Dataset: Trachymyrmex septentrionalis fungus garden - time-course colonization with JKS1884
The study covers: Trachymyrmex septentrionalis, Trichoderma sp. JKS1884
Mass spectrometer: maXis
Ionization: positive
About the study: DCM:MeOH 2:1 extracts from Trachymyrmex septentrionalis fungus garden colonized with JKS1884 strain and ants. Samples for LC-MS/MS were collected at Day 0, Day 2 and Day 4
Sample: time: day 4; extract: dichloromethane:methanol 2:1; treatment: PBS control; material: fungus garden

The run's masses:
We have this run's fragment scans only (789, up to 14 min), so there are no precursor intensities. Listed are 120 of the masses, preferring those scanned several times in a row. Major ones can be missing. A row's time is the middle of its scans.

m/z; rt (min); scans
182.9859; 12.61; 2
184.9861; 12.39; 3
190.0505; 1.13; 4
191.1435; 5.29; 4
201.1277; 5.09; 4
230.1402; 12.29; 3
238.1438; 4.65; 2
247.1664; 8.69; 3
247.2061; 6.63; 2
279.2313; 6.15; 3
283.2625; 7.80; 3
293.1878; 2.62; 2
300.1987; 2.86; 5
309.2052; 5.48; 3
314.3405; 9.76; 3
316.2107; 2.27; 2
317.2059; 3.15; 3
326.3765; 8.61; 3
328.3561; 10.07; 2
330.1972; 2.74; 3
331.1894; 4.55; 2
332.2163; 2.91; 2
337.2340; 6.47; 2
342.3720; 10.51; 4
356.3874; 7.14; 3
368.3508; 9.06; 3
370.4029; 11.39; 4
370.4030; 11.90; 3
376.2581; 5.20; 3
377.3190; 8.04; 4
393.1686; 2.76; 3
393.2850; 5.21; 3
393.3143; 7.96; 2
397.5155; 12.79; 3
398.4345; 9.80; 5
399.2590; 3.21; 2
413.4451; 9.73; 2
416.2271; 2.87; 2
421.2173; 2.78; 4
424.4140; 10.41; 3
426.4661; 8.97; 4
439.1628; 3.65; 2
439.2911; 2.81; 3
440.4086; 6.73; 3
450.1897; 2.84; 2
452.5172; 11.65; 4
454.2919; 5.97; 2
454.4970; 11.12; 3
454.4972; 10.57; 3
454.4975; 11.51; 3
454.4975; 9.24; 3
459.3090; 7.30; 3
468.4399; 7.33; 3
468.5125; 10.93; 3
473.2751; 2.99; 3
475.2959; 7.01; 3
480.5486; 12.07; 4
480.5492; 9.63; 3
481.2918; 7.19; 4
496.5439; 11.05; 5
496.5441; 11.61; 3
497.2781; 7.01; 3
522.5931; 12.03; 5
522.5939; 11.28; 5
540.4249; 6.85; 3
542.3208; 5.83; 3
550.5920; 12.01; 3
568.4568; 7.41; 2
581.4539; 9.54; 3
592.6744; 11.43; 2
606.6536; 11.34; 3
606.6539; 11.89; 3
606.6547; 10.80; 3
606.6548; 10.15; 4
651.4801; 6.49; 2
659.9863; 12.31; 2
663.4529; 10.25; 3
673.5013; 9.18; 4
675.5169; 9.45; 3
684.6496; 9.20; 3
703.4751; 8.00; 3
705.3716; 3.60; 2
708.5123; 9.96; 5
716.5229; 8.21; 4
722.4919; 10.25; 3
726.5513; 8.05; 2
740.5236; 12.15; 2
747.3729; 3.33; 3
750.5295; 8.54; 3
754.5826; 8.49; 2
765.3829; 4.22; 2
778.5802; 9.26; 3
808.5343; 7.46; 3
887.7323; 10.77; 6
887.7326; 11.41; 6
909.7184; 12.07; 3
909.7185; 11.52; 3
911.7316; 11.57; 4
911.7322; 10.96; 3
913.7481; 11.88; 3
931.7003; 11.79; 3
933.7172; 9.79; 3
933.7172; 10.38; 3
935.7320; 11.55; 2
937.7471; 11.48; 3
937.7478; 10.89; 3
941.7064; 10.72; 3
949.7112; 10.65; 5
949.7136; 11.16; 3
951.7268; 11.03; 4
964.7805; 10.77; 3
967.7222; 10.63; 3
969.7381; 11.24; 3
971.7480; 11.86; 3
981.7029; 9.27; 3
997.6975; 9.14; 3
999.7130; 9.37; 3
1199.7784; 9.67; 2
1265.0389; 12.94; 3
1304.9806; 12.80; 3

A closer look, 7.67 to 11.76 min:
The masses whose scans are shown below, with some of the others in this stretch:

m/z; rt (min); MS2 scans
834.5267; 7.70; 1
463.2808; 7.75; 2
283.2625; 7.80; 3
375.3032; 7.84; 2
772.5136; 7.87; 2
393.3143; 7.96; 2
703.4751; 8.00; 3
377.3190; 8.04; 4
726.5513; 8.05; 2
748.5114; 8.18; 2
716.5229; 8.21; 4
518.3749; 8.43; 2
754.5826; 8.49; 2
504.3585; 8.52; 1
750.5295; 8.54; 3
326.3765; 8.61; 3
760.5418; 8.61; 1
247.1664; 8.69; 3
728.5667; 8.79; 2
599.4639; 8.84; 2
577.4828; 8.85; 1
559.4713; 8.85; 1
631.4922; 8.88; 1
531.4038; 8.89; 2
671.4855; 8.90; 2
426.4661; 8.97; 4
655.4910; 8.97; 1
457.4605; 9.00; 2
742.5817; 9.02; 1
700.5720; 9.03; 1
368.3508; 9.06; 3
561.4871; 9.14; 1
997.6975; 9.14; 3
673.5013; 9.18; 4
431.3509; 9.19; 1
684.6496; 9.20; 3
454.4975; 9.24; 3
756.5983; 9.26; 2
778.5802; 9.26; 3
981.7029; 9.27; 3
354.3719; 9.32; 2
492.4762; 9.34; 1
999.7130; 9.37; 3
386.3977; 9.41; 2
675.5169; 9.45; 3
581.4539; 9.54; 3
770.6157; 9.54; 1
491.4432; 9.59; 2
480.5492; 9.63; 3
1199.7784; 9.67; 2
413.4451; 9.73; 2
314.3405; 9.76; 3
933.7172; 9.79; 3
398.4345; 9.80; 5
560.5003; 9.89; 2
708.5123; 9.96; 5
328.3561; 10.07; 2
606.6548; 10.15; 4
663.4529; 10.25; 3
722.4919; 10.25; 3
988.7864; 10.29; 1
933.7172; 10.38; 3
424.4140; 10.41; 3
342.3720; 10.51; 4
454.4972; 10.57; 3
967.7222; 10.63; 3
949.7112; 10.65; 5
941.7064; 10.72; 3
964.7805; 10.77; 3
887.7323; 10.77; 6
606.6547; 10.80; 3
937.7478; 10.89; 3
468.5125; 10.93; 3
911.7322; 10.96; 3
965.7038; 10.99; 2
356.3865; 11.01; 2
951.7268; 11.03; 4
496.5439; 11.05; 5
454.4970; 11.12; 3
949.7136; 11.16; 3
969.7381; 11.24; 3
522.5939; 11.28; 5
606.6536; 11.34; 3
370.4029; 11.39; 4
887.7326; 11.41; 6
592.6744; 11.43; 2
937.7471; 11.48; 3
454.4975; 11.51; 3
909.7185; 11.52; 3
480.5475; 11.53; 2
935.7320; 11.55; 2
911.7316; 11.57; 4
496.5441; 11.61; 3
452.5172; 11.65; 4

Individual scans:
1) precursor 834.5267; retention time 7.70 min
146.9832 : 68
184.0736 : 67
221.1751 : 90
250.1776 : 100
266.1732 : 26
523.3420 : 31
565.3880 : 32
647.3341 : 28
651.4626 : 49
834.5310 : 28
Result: Tentative composition C44H78NNaO10P+. The call may need more than this one scan. (p = 0.50).
Assigned peaks: 146.9832 = C2H5NaO4P+; 221.1751 = C11H25O4+; 250.1776 = C13H25NNaO2+; 266.1732 = C13H25NNaO3+; 647.3341 = C33H53NaO9P+ (C11H25NO lost); 834.5310 = C44H78NNaO10P+ precursor

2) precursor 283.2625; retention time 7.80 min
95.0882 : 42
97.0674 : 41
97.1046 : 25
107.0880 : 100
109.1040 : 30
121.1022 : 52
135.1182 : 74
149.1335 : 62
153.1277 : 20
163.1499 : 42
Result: Composition C18H35O2+; not identified further. Much of the strong signal is not assigned to this ion.

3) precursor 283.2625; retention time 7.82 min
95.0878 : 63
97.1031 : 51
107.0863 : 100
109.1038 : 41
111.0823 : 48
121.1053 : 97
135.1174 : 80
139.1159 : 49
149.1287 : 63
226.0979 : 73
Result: Composition C18H35O2+; not identified further. Much of the strong signal is not assigned to this ion.

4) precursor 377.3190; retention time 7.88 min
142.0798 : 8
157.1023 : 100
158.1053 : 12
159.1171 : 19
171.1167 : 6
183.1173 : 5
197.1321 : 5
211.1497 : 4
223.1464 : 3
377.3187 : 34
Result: Tentative composition C28H41+. (p = 0.75).
Assigned peaks: 157.1023 = C12H13+; 159.1171 = C12H15+; 171.1167 = C13H15+; 183.1173 = C14H15+ (C14H26 lost); 377.3187 = C28H41+ precursor

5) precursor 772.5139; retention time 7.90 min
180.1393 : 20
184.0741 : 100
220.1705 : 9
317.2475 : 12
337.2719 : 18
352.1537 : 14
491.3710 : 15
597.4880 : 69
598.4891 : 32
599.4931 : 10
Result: Probably PS 35:3, C41H74NO10P, as [M+H]+. (p = 0.85).
Assigned peaks: 180.1393 = C11H18NO+; 184.0741 = C5H15NO4P+; 220.1705 = C14H22NO+; 317.2475 = C21H33O2+

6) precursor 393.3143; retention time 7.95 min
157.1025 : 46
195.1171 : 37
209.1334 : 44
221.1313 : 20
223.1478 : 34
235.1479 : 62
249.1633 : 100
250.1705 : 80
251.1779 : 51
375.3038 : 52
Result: Tentative composition C28H41O+.

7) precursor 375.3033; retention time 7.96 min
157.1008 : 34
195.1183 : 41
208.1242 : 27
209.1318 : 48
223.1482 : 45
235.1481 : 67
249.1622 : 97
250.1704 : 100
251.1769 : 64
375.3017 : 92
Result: Formula: undetermined. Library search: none.

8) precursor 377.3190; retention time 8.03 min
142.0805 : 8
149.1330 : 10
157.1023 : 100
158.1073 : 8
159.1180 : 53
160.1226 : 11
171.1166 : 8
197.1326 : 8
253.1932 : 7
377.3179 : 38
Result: Tentative composition C28H41+. (p = 0.75).
Assigned peaks: 149.1330 = C11H17+; 157.1023 = C12H13+; 159.1180 = C12H15+; 171.1166 = C13H15+; 197.1326 = C15H17+ (C13H24 lost); 377.3179 = C28H41+ precursor

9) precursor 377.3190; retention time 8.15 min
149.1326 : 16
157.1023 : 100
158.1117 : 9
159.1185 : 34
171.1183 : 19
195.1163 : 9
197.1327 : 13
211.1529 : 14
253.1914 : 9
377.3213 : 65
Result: Tentative composition C28H41+. (p = 0.75).
Assigned peaks: 149.1326 = C11H17+; 157.1023 = C12H13+; 159.1185 = C12H15+; 171.1183 = C13H15+; 197.1327 = C15H17+ (C13H24 lost); 377.3213 = C28H41+ precursor

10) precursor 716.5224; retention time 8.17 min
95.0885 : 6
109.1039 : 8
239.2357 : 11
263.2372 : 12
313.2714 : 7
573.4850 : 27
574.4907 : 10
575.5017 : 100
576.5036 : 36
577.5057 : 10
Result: [M+H]+ of PE 34:2, C39H74NO8P (rule-based lipid annotation).
Assigned peaks: 263.2372 = C18H31O+

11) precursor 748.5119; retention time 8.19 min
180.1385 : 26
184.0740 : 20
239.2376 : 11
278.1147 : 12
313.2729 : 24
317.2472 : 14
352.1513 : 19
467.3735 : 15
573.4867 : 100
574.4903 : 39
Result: Ion C39H75NO10P+, likely [M+H]+ of C39H74NO10P; structure open. (p = 0.77).
Assigned peaks: 180.1385 = C11H18NO+; 184.0740 = C5H15NO4P+; 239.2376 = C16H31O+; 278.1147 = C11H21NO5P+; 317.2472 = C21H33O2+; 352.1513 = C18H24O7+•; 467.3735 = C28H51O5+

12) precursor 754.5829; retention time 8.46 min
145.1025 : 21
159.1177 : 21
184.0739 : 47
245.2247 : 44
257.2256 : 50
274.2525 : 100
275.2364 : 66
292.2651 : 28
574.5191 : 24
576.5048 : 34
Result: By mass alone: 159.1177 C12H15+, 145.1025 C11H13+. Formula: undetermined. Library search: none.

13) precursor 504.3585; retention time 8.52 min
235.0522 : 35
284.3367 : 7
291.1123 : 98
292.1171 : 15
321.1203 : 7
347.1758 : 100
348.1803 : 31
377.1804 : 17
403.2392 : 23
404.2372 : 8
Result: Tentative composition C30H51NO3P+. This scan alone may not settle the call.

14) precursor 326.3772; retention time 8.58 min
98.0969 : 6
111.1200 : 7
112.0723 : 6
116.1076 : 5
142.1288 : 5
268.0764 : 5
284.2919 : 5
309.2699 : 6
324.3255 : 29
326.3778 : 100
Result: Tentative composition C22H48N+. This scan alone may not settle the call.

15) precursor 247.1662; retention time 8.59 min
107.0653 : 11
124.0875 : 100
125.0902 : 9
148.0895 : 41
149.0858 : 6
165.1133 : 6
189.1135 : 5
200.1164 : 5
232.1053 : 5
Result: Tentative composition C12H19N6+. The call may need more than this one scan. (p = 0.64).
Assigned peaks: 124.0875 = C6H10N3+ (C6H9N3 lost); 165.1133 = C8H13N4+ (C4H6N2 lost); 189.1135 = C10H13N4+ (C2H6N2 lost)

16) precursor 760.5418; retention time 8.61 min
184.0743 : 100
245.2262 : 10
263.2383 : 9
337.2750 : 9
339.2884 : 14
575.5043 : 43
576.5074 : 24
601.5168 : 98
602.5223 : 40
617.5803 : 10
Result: Tentative composition C41H79NO9P+. (p = 0.71). Likely class: Glycerophospholipids.
Assigned peaks: 184.0743 = C5H15NO4P+; 245.2262 = C18H29+; 263.2383 = C18H31O+; 337.2750 = C21H37O3+; 575.5043 = C37H67O4+ (C4H12NO5P lost)

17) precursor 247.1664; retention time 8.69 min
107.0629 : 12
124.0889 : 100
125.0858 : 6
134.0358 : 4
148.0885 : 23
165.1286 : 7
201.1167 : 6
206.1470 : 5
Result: Tentative composition C12H19N6+. The call may need more than this one scan. Much of the strong signal is not assigned to this ion.

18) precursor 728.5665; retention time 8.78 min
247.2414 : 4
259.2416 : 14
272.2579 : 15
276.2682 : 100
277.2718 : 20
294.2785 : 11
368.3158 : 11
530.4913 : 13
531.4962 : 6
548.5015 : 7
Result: Lipid HexCer 35:2;O3 (C41H77NO9, [M+H]+); chains and positions are not fixed. (p = 0.96).
Assigned peaks: 259.2416 = C19H31+; 276.2682 = C19H34N+; 368.3158 = C22H42NO3+

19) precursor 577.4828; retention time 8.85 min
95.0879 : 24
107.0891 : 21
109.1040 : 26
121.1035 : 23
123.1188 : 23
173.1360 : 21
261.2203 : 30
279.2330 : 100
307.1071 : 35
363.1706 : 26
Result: Formula: undetermined. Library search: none.

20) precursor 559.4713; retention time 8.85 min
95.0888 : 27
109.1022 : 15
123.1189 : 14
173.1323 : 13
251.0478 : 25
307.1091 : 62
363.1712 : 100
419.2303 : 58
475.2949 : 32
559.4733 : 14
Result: By mass alone: 109.1022 C8H13+. Formula: undetermined. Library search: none.

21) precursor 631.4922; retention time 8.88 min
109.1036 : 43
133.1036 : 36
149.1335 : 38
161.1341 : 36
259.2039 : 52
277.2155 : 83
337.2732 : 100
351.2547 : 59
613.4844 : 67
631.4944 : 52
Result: Tentative composition C39H67O6+. The call may need more than this one scan. (p = 0.59).
Assigned peaks: 149.1335 = C11H17+; 161.1341 = C12H17+; 337.2732 = C21H37O3+; 351.2547 = C21H35O4+; 613.4844 = C39H65O5+ (H2O lost); 631.4944 = C39H67O6+ precursor

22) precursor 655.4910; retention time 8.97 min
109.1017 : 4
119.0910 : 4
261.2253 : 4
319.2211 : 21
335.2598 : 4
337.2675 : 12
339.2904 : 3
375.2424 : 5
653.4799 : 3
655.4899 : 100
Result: By mass alone: 109.1017 C8H13+. Formula: undetermined. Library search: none.

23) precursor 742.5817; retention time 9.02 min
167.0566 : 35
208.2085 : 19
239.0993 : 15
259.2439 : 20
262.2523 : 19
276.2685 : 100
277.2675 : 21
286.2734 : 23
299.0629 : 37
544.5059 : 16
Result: Composition C42H80NO9+; not identified further. This scan alone may not settle the call.

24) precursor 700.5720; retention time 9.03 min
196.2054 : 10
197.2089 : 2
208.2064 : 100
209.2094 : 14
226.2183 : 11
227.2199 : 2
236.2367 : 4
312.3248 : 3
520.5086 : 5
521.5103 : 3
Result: Probably HexCer 34:1;O2, C40H77NO8, as [M+H]+. (p = 0.84).
Assigned peaks: 208.2064 = C14H26N+; 226.2183 = C14H28NO+; 520.5086 = C34H66NO2+ (C6H12O6 lost)

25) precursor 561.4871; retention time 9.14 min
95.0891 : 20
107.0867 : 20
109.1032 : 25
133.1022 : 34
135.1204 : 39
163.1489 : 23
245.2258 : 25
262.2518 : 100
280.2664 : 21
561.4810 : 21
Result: Composition C36H65O4+; not identified further. Much of the strong signal is not assigned to this ion.

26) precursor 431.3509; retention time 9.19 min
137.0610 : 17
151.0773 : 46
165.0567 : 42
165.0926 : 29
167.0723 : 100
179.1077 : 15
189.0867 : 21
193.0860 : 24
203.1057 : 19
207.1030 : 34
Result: Ion C28H47O3+, likely [M+H]+ of C28H46O3; structure open. (p = 0.70).
Assigned peaks: 137.0610 = C8H9O2+; 165.0926 = C10H13O2+; 167.0723 = C9H11O3+; 179.1077 = C11H15O2+; 193.0860 = C11H13O3+; 207.1030 = C12H15O3+
Chance of each structure for C28H46O3 [M+H]+: CC1=C(C)C2=C(CCC(C)(CCCC(C)CCCC(C)CCCC(C)C)O2)C(=O)C1=O 0.11; CC(=CCC1=C(O)C(C)=C(C)C(=O)C1=O)CCCC(C)CCCC(C)CCCC(C)C 0.06; Cc1c(O)cc2c(c1C)OC(C)(CCCC(C)CCCC(C)CCCC(C)C)CC2=O 0.05; Cc1c(O)cc2c(c1C=O)OC(C)(CCCC(C)CCCC(C)CCCC(C)C)CC2 0.03; not listed 0.75

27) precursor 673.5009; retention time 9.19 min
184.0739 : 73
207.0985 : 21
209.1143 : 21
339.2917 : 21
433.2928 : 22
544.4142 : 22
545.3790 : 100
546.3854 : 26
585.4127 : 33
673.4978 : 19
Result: Formula: undetermined. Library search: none.

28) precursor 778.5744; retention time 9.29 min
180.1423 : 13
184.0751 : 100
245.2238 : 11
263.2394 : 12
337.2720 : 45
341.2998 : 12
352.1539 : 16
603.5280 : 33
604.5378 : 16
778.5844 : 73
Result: Tentative composition C45H81NO7P+. (p = 0.75).
Assigned peaks: 184.0751 = C5H15NO4P+; 263.2394 = C18H31O+; 778.5844 = C45H81NO7P+ precursor

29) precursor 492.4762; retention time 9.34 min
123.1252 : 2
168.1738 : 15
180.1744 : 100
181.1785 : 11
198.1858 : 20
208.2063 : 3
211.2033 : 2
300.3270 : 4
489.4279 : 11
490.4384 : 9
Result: Candidate ion formulas, none certain: C32H62NO2+, score 0.64. Under C32H62NO2+: fragments: 198.1858 C12H24NO+, 180.1744 C12H22N+. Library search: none.

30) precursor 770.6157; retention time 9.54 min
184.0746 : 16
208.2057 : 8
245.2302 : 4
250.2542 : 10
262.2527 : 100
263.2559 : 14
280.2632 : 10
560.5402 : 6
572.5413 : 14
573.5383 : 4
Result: Ion C44H84NO9+, likely [M+H]+ of C44H83NO9; structure open. (p = 0.90). Likely class: Sphingolipids.
Assigned peaks: 208.2057 = C14H26N+; 250.2542 = C17H32N+; 262.2527 = C18H32N+; 280.2632 = C18H34NO+; 560.5402 = C37H70NO2+; 572.5413 = C38H70NO2+ (C6H14O7 lost)

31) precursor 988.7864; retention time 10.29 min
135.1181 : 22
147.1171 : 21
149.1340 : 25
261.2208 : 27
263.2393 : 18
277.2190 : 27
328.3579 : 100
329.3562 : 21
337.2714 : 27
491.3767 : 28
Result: By mass alone: 149.1340 C11H17+, 147.1171 C11H15+, 135.1181 C10H15+. Formula: undetermined. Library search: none.

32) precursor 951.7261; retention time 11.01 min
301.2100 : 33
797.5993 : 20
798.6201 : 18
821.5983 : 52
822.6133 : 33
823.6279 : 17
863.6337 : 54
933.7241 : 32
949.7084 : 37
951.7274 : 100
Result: Losses from the precursor: H2O to 933.7241. Formula: undetermined. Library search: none.

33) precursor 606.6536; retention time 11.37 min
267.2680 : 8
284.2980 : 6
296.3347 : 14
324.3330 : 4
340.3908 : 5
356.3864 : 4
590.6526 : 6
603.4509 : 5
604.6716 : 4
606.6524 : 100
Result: Candidate ion formulas, none certain: C41H84NO+, score 0.20. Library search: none.

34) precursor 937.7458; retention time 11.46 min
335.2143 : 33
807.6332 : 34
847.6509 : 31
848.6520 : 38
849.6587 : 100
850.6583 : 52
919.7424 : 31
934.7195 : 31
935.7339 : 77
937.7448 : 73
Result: Losses from the precursor: H2O to 919.7424. Formula: undetermined. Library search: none.

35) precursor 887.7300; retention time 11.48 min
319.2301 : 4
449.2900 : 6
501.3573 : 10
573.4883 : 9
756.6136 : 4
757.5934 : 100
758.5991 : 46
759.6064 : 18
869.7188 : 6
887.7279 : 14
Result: Tentative composition C53H100NaO8+.

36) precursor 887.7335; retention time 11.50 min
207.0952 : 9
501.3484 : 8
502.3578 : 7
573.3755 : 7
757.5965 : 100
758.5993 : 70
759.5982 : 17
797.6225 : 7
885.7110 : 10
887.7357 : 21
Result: Tentative composition C53H100NaO8+. (p = 0.53).
Assigned peaks: 757.5965 = C45H82NaO7+ (C8H18O lost); 887.7357 = C53H100NaO8+ precursor

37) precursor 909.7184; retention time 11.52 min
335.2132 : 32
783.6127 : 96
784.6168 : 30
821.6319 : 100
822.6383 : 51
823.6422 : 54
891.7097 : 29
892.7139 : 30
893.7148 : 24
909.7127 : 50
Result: Tentative composition C55H98NaO8+.
Assigned peaks: 821.6319 = C50H86NaO7+ (C5H12O lost); 822.6383 = C50H87NaO7+•; 823.6422 = C50H88NaO7+ (C5H10O lost); 891.7097 = C55H96NaO7+ (H2O lost); 892.7139 = C55H97NaO7+•; 909.7127 = C55H98NaO8+ precursor

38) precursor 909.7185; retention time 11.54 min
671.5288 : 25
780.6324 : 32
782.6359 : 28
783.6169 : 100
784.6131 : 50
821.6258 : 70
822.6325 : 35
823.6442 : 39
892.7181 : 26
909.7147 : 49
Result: Tentative composition C55H98NaO8+.
Assigned peaks: 780.6324 = C48H85NaO6+•; 821.6258 = C50H86NaO7+ (C5H12O lost); 892.7181 = C55H97NaO7+•; 909.7147 = C55H98NaO8+ precursor

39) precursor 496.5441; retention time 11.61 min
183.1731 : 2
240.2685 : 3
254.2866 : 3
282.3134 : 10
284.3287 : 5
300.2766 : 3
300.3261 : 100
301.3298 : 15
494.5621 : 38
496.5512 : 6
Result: Composition C33H70NO+; not identified further. (p = 1.00).
Assigned peaks: 300.3261 = C19H42NO+ (C14H28 lost); 496.5512 = C33H70NO+ precursor

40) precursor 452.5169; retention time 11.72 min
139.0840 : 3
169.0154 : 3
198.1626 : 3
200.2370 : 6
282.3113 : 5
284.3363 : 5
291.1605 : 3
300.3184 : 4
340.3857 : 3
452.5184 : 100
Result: Tentative composition C31H66N+.

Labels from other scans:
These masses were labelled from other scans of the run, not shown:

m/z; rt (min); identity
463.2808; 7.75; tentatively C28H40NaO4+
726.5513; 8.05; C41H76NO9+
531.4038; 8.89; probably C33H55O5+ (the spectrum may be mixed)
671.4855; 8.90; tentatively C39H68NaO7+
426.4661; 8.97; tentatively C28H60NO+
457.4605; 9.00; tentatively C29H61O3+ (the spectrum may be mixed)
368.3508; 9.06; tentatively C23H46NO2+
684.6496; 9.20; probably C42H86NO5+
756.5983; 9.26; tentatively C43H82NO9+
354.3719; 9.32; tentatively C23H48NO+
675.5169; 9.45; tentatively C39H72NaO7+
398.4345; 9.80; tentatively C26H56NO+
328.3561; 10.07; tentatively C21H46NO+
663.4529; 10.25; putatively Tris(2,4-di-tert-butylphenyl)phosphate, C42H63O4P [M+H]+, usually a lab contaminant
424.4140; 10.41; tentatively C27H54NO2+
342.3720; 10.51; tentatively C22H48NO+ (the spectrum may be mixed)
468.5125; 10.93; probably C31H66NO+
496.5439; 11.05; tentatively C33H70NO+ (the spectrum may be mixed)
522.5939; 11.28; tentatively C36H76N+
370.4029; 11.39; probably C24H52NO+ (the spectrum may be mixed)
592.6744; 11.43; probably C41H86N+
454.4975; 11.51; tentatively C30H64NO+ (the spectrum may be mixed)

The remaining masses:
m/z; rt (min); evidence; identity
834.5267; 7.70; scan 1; tentatively C44H78NNaO10P+
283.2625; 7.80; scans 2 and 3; probably C18H35O2+ (the spectrum may be mixed)
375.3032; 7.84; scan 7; unlabelled
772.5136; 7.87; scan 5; likely PS 35:3, C41H74NO10P [M+H]+
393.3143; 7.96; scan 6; tentatively C28H41O+
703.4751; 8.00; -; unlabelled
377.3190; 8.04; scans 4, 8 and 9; tentatively C28H41+
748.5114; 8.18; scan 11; probably C39H74NO10P [M+H]+
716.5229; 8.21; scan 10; PE 34:2, C39H74NO8P [M+H]+
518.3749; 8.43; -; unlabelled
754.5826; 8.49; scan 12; unlabelled
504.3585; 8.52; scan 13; tentatively C30H51NO3P+
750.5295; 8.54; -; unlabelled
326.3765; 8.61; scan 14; tentatively C22H48N+
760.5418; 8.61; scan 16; tentatively C41H79NO9P+
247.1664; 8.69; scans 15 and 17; tentatively C12H19N6+
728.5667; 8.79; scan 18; HexCer 35:2;O3, C41H77NO9 [M+H]+
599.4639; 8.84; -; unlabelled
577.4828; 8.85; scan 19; unlabelled
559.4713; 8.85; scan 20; unlabelled
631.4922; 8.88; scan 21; tentatively C39H67O6+
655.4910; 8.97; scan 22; unlabelled
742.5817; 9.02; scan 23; probably C42H80NO9+
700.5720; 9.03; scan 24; likely HexCer 34:1;O2, C40H77NO8 [M+H]+
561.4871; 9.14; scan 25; probably C36H65O4+ (the spectrum may be mixed)
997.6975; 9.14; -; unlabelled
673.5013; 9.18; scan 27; unlabelled
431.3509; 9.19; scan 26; probably C28H46O3 [M+H]+
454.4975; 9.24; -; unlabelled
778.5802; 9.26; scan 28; tentatively C45H81NO7P+
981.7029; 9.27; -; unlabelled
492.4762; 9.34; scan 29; unlabelled
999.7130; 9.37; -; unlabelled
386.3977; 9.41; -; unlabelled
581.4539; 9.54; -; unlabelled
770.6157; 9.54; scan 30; probably C44H83NO9 [M+H]+
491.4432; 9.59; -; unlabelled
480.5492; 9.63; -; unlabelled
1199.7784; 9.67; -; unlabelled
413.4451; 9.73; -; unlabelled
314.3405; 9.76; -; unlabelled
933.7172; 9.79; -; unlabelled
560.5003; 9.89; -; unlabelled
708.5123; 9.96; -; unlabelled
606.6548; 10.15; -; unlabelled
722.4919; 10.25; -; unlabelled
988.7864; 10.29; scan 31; unlabelled
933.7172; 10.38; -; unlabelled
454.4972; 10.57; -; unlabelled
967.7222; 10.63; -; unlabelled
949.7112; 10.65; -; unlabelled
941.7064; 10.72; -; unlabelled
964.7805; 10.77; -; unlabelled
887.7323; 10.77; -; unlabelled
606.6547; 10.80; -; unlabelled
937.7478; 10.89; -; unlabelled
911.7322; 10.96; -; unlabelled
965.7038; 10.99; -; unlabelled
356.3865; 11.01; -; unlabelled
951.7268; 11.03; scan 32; unlabelled
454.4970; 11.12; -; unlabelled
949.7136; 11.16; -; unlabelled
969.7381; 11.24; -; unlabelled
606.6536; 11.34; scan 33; unlabelled
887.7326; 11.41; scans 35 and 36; tentatively C53H100NaO8+
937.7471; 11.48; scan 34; unlabelled
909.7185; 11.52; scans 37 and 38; tentatively C55H98NaO8+
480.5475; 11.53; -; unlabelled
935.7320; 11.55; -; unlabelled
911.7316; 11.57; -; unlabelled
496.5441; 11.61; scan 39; C33H70NO+
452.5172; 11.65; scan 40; tentatively C31H66N+